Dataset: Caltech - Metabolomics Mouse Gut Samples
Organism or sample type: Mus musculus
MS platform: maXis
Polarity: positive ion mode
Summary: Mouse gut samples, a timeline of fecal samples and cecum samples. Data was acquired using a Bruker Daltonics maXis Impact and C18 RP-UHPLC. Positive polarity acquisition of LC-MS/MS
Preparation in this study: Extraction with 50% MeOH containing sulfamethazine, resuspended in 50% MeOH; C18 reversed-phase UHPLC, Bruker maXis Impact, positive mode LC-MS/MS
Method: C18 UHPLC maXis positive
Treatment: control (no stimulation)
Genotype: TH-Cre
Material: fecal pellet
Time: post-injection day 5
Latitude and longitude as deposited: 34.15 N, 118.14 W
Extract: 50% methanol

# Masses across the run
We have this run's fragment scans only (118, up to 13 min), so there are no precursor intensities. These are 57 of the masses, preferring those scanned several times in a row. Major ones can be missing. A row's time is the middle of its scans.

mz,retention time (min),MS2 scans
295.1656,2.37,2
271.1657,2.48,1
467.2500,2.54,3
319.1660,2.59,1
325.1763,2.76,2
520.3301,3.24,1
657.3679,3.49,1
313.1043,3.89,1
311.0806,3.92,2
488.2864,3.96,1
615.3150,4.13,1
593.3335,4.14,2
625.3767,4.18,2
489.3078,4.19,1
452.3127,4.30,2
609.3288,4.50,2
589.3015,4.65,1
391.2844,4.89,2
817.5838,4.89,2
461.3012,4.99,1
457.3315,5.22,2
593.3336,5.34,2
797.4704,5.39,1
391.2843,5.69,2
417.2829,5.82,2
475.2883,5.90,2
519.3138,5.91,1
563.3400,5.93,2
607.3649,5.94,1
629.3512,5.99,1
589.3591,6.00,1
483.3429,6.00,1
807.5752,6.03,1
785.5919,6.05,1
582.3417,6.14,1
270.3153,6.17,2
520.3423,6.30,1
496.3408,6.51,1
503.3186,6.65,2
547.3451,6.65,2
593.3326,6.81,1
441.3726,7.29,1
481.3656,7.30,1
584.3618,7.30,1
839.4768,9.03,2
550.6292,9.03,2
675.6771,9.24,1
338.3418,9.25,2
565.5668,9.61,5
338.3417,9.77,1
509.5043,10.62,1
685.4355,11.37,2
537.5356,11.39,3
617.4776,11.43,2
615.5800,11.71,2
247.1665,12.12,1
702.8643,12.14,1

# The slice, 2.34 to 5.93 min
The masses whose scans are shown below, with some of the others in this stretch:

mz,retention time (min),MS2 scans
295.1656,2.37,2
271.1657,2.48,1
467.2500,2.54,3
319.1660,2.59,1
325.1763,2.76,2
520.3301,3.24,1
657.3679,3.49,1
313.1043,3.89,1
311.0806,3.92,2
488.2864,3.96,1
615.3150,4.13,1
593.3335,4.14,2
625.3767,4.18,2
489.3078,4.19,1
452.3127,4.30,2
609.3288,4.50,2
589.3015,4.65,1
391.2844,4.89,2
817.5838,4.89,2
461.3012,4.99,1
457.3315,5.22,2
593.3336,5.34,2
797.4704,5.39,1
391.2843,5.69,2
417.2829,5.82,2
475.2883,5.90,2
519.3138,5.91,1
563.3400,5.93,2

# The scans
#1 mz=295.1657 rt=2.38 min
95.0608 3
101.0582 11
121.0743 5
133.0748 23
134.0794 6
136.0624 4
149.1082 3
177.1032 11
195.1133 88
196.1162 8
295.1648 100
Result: Tentative composition C15H23N2O4+.
Peak formulas, by exact mass:
- 101.0582 = C5H9O2+ (C10H14N2O2 lost)
- 121.0743 = C7H9N2+ (C8H14O4 lost)
- 133.0748 = C8H9N2+ (C7H14O4 lost)
- 195.1133 = C10H15N2O2+ (C5H8O2 lost)
- 295.1648 = C15H23N2O4+ (precursor)

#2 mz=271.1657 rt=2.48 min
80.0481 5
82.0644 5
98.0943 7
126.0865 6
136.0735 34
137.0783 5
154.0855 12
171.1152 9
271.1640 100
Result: Tentative composition C13H23N2O4+. This scan alone may not settle the call.

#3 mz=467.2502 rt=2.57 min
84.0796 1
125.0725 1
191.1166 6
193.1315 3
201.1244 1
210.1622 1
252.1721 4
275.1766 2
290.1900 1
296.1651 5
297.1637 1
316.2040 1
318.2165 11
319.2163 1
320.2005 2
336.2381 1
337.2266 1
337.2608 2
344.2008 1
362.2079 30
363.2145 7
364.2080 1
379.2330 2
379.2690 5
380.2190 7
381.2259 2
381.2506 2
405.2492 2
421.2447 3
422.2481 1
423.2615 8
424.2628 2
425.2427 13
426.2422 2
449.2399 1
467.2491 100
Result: Tentative composition C22H35N4O7+.
Peak formulas, by exact mass:
- 84.0796 = C5H10N+
- 191.1166 = C11H15N2O+
- 193.1315 = C11H17N2O+
- 252.1721 = C18H22N+
- 296.1651 = C19H22NO2+
- 297.1637 = C11H25N2O7+ (C11H10N2 lost)
- 318.2165 = C18H28N3O2+ (C4H7NO5 lost)
- 362.2079 = C19H28N3O4+ (C3H7NO3 lost)
- 379.2330 = C19H31N4O4+ (C3H4O3 lost)
- 379.2690 = C20H35N4O3+ (C2O4 lost)
- 405.2492 = C21H33N4O4+ (CH2O3 lost)
- 421.2447 = C21H33N4O5+ (CH2O2 lost)
- 449.2399 = C22H33N4O6+ (H2O lost)
- 467.2491 = C22H35N4O7+ (precursor)
Ranked candidates for C22H34N4O7 [M+H]+:
- CC(=O)NC(CCCCN=c1ccn(CCCCC(NC(C)=O)C(=O)O)c(C)c1O)C(=O)O, p=23%
- none of these, p=77%

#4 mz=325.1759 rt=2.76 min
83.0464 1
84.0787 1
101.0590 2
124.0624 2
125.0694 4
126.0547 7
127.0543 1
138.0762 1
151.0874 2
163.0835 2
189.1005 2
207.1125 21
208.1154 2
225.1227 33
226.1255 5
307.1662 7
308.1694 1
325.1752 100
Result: Likely formula C16H24N2O5 ([M+H]+, ion C16H25N2O5+). This scan alone may not settle the call.
Peak formulas, by exact mass:
- 101.0590 = C5H9O2+
- 125.0694 = C6H9N2O+
- 126.0547 = C6H8NO2+ (C10H17NO3 lost)
- 189.1005 = C11H13N2O+ (C5H12O4 lost)
- 207.1125 = C11H15N2O2+ (C5H10O3 lost)
- 225.1227 = C11H17N2O3+ (C5H8O2 lost)
- 325.1752 = C16H25N2O5+ (precursor)
Ranked candidates for C16H24N2O5 [M+H]+:
- Z-DAP(BOC)-OL, CC(C)(C)OC(=O)NCC(CO)NC(=O)OCc1ccccc1, p=9%
- CC(C)(C)OC(=O)NC(CO)CNC(=O)OCc1ccccc1, p=6%
- none of these, p=85%

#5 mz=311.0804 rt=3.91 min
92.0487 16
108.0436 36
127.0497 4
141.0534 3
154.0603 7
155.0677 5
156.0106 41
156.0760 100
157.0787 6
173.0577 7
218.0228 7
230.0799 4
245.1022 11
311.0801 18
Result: Likely Sulfadimethoxine, COc1cc(NS(=O)(=O)c2ccc(N)cc2)nc(OC)n1 (C12H14N4O4S, [M+H]+). Likely class: Benzene and substituted derivatives.
Peak formulas, by exact mass:
- 92.0487 = C6H6N+
- 108.0436 = C6H6NO+
- 154.0603 = C6H8N3O2+ (C6H7NO2S lost)
- 156.0106 = C6H6NO2S+ (C6H9N3O2 lost)
- 156.0760 = C6H10N3O2+ (C6H5NO2S lost)
- 218.0228 = C6H8N3O4S+ (C6H7N lost)
- 245.1022 = C12H13N4O2+ (H2O2S lost)
- 311.0801 = C12H15N4O4S+ (precursor)
Ranked candidates for C12H14N4O4S [M+H]+:
- Sulfadimethoxine, COc1cc(NS(=O)(=O)c2ccc(N)cc2)nc(OC)n1, p=79%
- sulphamoprine, COc1cc(OC)nc(NS(=O)(=O)c2ccc(N)cc2)n1, p=9%
- Sulfadoxine, COc1ncnc(NS(=O)(=O)c2ccc(N)cc2)c1OC, p=5%
- none of these, p=7%

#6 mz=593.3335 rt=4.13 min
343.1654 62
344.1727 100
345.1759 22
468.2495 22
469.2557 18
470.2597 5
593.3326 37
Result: Likely formula C33H44N4O6 ([M+H]+, ion C33H45N4O6+). Likely class: Tetrapyrroles and derivatives.
Peak formulas, by exact mass:
- 344.1727 = C22H22N3O+
- 469.2557 = C28H37O6+ (C5H8N4 lost)
- 593.3326 = C33H45N4O6+ (precursor)
Ranked candidates for C33H44N4O6 [M+H]+:
- CCC1=C(C)C(Cc2[nH]c(C=C3N=C(CC4NC(=O)C(C)C4CC)C(C)=C3CCC(=O)O)c(CCC(=O)O)c2C)NC1=O (in silico), p=16%
- none of these, p=84%

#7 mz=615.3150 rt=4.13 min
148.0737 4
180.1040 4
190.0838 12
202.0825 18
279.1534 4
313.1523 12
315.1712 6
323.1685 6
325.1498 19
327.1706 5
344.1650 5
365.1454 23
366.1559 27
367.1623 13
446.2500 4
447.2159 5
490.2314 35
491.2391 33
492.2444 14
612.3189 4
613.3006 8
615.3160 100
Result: Elutes with scan 6, and the two masses fit one molecule, C33H44N4O6, as [M+H]+ there and [M+Na]+ here. Tentatively Urobilinogen, CCC1=C(C)C(Cc2[nH]c(Cc3[nH]c(CC4NC(=O)C(C)=C4CC)c(C)c3CCC(=O)O)c(CCC(=O)O)c2C)NC1=O (C33H44N4O6, [M+Na]+).
Peak formulas, by exact mass:
- 366.1559 = C22H21N3NaO+
- 615.3160 = C33H44N4NaO6+ (precursor)
Ranked candidates for C33H44N4O6 [M+Na]+:
- Urobilinogen, CCC1=C(C)C(Cc2[nH]c(Cc3[nH]c(CC4NC(=O)C(C)=C4CC)c(C)c3CCC(=O)O)c(CCC(=O)O)c2C)NC1=O, p=59%
- CCC1=C(C)C(Cc2[nH]c(Cc3[nH]c(CC4NC(=O)C(CC)=C4C)c(C)c3CCC(=O)O)c(CCC(=O)O)c2C)NC1=O, p=5%
- none of these, p=36%

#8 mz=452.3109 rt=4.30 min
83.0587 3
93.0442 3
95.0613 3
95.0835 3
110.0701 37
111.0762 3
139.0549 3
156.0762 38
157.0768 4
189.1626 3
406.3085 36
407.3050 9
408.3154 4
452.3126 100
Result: Tentative composition C24H42N3O5+. The call may need more than this one scan.
Peak formulas, by exact mass:
- 93.0442 = C5H5N2+
- 110.0701 = C5H8N3+
- 156.0762 = C6H10N3O2+
- 189.1626 = C14H21+
- 452.3126 = C24H42N3O5+ (precursor)
Ranked candidates for C24H41N3O5 [M+H]+:
- O=C(O)CCCCCCCCCCCCCCCCC(=O)NC(Cc1cnc[nH]1)C(=O)O (in silico), p=6%
- O=C(CCCCCCCC1OC1CCCCCCCCO)NC(Cc1cnc[nH]1)C(=O)O (in silico), p=4%
- none of these, p=90%

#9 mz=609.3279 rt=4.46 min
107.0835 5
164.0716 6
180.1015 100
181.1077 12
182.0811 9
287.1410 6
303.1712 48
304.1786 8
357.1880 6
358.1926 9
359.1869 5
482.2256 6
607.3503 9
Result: Likely formula C33H44N4O7 ([M+H]+, ion C33H45N4O7+).
Peak formulas, by exact mass:
- 180.1015 = C10H14NO2+
- 182.0811 = C9H12NO3+
- 287.1410 = C21H19O+
- 304.1786 = C20H22N3+
- 359.1869 = C22H23N4O+
- 482.2256 = C26H32N3O6+ (C7H13NO lost)

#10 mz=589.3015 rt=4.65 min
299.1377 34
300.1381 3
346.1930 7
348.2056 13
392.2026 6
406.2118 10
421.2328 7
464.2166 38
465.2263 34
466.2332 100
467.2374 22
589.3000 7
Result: Likely formula C33H40N4O6 ([M+H]+, ion C33H41N4O6+). Likely class: Tetrapyrroles and derivatives.
Peak formulas, by exact mass:
- 299.1377 = C17H19N2O3+
- 346.1930 = C15H28N3O6+
- 348.2056 = C22H26N3O+
- 392.2026 = C21H30NO6+ (C12H11N3 lost)
- 465.2263 = C28H33O6+ (C5H8N4 lost)
- 589.3000 = C33H41N4O6+ (precursor)
Ranked candidates for C33H40N4O6 [M+H]+:
- CC=C1C(=CC2=NC(=Cc3[nH]c(CC4NC(=O)C(CC)=C4C)c(C)c3CCC(=O)O)C(CCC(=O)O)=C2C)NC(=O)C1C (in silico), p=13%
- none of these, p=87%

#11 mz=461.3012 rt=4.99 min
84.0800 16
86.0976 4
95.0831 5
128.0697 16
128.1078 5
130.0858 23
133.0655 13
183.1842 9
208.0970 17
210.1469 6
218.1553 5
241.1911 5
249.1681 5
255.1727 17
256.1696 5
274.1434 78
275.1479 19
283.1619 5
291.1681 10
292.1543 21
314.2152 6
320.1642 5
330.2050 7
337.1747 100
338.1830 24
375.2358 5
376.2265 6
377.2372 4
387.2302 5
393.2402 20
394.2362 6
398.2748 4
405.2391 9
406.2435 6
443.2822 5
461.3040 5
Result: Likely formula C26H40N2O5 ([M+H]+, ion C26H41N2O5+).
Peak formulas, by exact mass:
- 84.0800 = C5H10N+
- 128.0697 = C6H10NO2+
- 130.0858 = C6H12NO2+
- 183.1842 = C11H23N2+
- 208.0970 = C11H14NO3+
- 210.1469 = C12H20NO2+
- 241.1911 = C13H25N2O2+
- 249.1681 = C12H25O5+
- 255.1727 = C18H23O+
- 256.1696 = C17H22NO+
- 274.1434 = C16H20NO3+ (C10H21NO2 lost)
- 283.1619 = C14H23N2O4+ (C12H18O lost)
- 291.1681 = C16H23N2O3+ (C10H18O2 lost)
- 292.1543 = C16H22NO4+ (C10H19NO lost)
- 330.2050 = C20H28NO3+ (C6H13NO2 lost)
- 337.1747 = C17H25N2O5+ (C9H16 lost)
- 338.1830 = C17H26N2O5+•
- 376.2265 = C25H30NO2+
- 394.2362 = C25H32NO3+
- 405.2391 = C22H33N2O5+ (C4H8 lost)
- 461.3040 = C26H41N2O5+ (precursor)

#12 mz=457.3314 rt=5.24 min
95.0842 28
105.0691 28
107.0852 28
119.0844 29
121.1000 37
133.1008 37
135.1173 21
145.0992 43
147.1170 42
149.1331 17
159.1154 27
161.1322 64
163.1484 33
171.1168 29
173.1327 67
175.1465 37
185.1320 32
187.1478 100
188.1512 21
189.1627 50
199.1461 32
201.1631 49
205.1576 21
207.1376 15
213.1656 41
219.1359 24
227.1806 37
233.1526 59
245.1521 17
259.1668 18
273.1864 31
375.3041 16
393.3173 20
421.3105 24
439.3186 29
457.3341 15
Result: Likely formula C29H44O4 ([M+H]+, ion C29H45O4+).
Peak formulas, by exact mass:
- 95.0842 = C7H11+
- 105.0691 = C8H9+
- 107.0852 = C8H11+
- 119.0844 = C9H11+
- 121.1000 = C9H13+
- 133.1008 = C10H13+
- 135.1173 = C10H15+
- 147.1170 = C11H15+
- 159.1154 = C12H15+
- 161.1322 = C12H17+
- 163.1484 = C12H19+
- 171.1168 = C13H15+
- 173.1327 = C13H17+
- 175.1465 = C13H19+
- 185.1320 = C14H17+
- 187.1478 = C14H19+
- 189.1627 = C14H21+
- 199.1461 = C15H19+
- 201.1631 = C15H21+
- 205.1576 = C14H21O+
- 207.1376 = C13H19O2+
- 219.1359 = C14H19O2+
- 233.1526 = C15H21O2+
- 245.1521 = C16H21O2+
- 259.1668 = C17H23O2+ (C12H22O2 lost)
- 375.3041 = C28H39+
- 421.3105 = C29H41O2+ (2 H2O lost)
- 439.3186 = C29H43O3+ (H2O lost)
- 457.3341 = C29H45O4+ (precursor)
Ranked candidates for C29H44O4 [M+H]+:
- 30-Norhederagenin, C=C1CCC2(C(=O)O)CCC3(C)C(=CCC4C5(C)CCC(O)C(C)(CO)C5CCC43C)C2C1, p=17%
- none of these, p=83%

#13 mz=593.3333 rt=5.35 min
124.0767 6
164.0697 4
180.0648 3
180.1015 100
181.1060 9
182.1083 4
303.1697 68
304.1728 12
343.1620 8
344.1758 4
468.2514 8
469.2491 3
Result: Tentatively Urobilinogen, CCC1=C(C)C(Cc2[nH]c(Cc3[nH]c(CC4NC(=O)C(C)=C4CC)c(C)c3CCC(=O)O)c(CCC(=O)O)c2C)NC1=O (C33H44N4O6, [M+H]+). Likely class: Tetrapyrroles and derivatives.
Peak formulas, by exact mass:
- 164.0697 = C9H10NO2+
- 180.1015 = C10H14NO2+
- 303.1697 = C17H23N2O3+
- 468.2514 = C31H34NO3+
Ranked candidates for C33H44N4O6 [M+H]+:
- Urobilinogen, CCC1=C(C)C(Cc2[nH]c(Cc3[nH]c(CC4NC(=O)C(C)=C4CC)c(C)c3CCC(=O)O)c(CCC(=O)O)c2C)NC1=O, p=64%
- CCC1=C(C)C(Cc2[nH]c(Cc3[nH]c(CC4NC(=O)C(CC)=C4C)c(C)c3CCC(=O)O)c(CCC(=O)O)c2C)NC1=O, p=6%
- none of these, p=30%

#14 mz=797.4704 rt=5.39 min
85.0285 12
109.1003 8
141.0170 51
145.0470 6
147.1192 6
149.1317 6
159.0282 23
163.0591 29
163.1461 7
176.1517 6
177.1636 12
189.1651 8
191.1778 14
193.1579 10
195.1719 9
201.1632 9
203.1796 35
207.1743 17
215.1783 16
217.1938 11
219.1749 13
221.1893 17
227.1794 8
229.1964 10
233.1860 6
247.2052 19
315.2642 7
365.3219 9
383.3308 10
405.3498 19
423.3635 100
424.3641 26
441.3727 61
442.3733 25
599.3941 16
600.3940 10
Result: The ion is C42H69O14+. Likely class: Prenol lipids.
Peak formulas, by exact mass:
- 85.0285 = C4H5O2+
- 109.1003 = C8H13+
- 141.0170 = C6H5O4+
- 149.1317 = C11H17+
- 159.0282 = C6H7O5+
- 163.0591 = C6H11O5+
- 163.1461 = C12H19+
- 177.1636 = C13H21+
- 191.1778 = C14H23+
- 193.1579 = C13H21O+
- 201.1632 = C15H21+
- 203.1796 = C15H23+
- 207.1743 = C14H23O+
- 215.1783 = C16H23+
- 217.1938 = C16H25+
- 221.1893 = C15H25O+
- 227.1794 = C17H23+
- 247.2052 = C17H27O+
- 383.3308 = C27H43O+
- 405.3498 = C30H45+
- 441.3727 = C30H49O2+

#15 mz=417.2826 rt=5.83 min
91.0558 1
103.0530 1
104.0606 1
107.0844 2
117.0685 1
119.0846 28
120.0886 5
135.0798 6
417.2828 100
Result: Tentative composition C20H42NaO7+. This ion alone may not settle the call.
Peak formulas, by exact mass:
- 107.0844 = C8H11+
- 119.0846 = C9H11+
- 135.0798 = C9H11O+
- 417.2828 = C20H42NaO7+ (precursor)

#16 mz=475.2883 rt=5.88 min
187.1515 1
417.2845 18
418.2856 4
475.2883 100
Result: Likely formula C22H44O9 ([M+Na]+, ion C22H44NaO9+). This scan alone may not settle the call.
Peak formulas, by exact mass:
- 417.2845 = C22H41O7+
- 475.2883 = C22H44NaO9+ (precursor)
Ranked candidates for C22H44O9 [M+Na]+:
- CCCCCCCCOCCOCCOCCOCCOCCOCCOCC(=O)O, p=33%
- none of these, p=67%

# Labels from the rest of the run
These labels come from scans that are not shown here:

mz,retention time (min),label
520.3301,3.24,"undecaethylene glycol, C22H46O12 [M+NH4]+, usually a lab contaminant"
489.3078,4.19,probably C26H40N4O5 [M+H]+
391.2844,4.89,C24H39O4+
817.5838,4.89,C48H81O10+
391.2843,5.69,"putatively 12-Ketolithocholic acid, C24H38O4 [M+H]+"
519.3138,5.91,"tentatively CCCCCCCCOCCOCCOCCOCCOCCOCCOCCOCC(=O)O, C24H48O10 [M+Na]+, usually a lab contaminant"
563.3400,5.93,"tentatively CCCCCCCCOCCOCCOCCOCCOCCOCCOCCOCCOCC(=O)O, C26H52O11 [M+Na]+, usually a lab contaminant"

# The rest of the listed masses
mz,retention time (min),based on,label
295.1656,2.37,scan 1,tentatively C15H23N2O4+
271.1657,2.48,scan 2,tentatively C13H23N2O4+
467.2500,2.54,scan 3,tentatively C22H35N4O7+
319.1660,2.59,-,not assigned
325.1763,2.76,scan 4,probably C16H24N2O5 [M+H]+
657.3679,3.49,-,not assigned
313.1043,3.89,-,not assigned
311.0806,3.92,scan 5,"likely Sulfadimethoxine, C12H14N4O4S [M+H]+, often an added standard"
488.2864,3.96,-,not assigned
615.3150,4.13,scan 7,"tentatively Urobilinogen, C33H44N4O6 [M+Na]+"
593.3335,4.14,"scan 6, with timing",probably [M+H]+ of the molecule that gives 615.3150 (tentatively Urobilinogen)
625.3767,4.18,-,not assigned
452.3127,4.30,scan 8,tentatively C24H42N3O5+
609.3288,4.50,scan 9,probably C33H44N4O7 [M+H]+
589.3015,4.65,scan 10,probably C33H40N4O6 [M+H]+
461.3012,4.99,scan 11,probably C26H40N2O5 [M+H]+
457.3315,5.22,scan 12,probably C29H44O4 [M+H]+
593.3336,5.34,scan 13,"tentatively Urobilinogen, C33H44N4O6 [M+H]+"
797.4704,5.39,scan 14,C42H69O14+
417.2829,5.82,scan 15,tentatively C20H42NaO7+
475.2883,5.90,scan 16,probably C22H44O9 [M+Na]+

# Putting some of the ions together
- At 4.13 min, 2 masses probably come from one molecule, tentatively Urobilinogen (C33H44N4O6): 615.3150 [M+Na]+ and 593.3335 [M+H]+.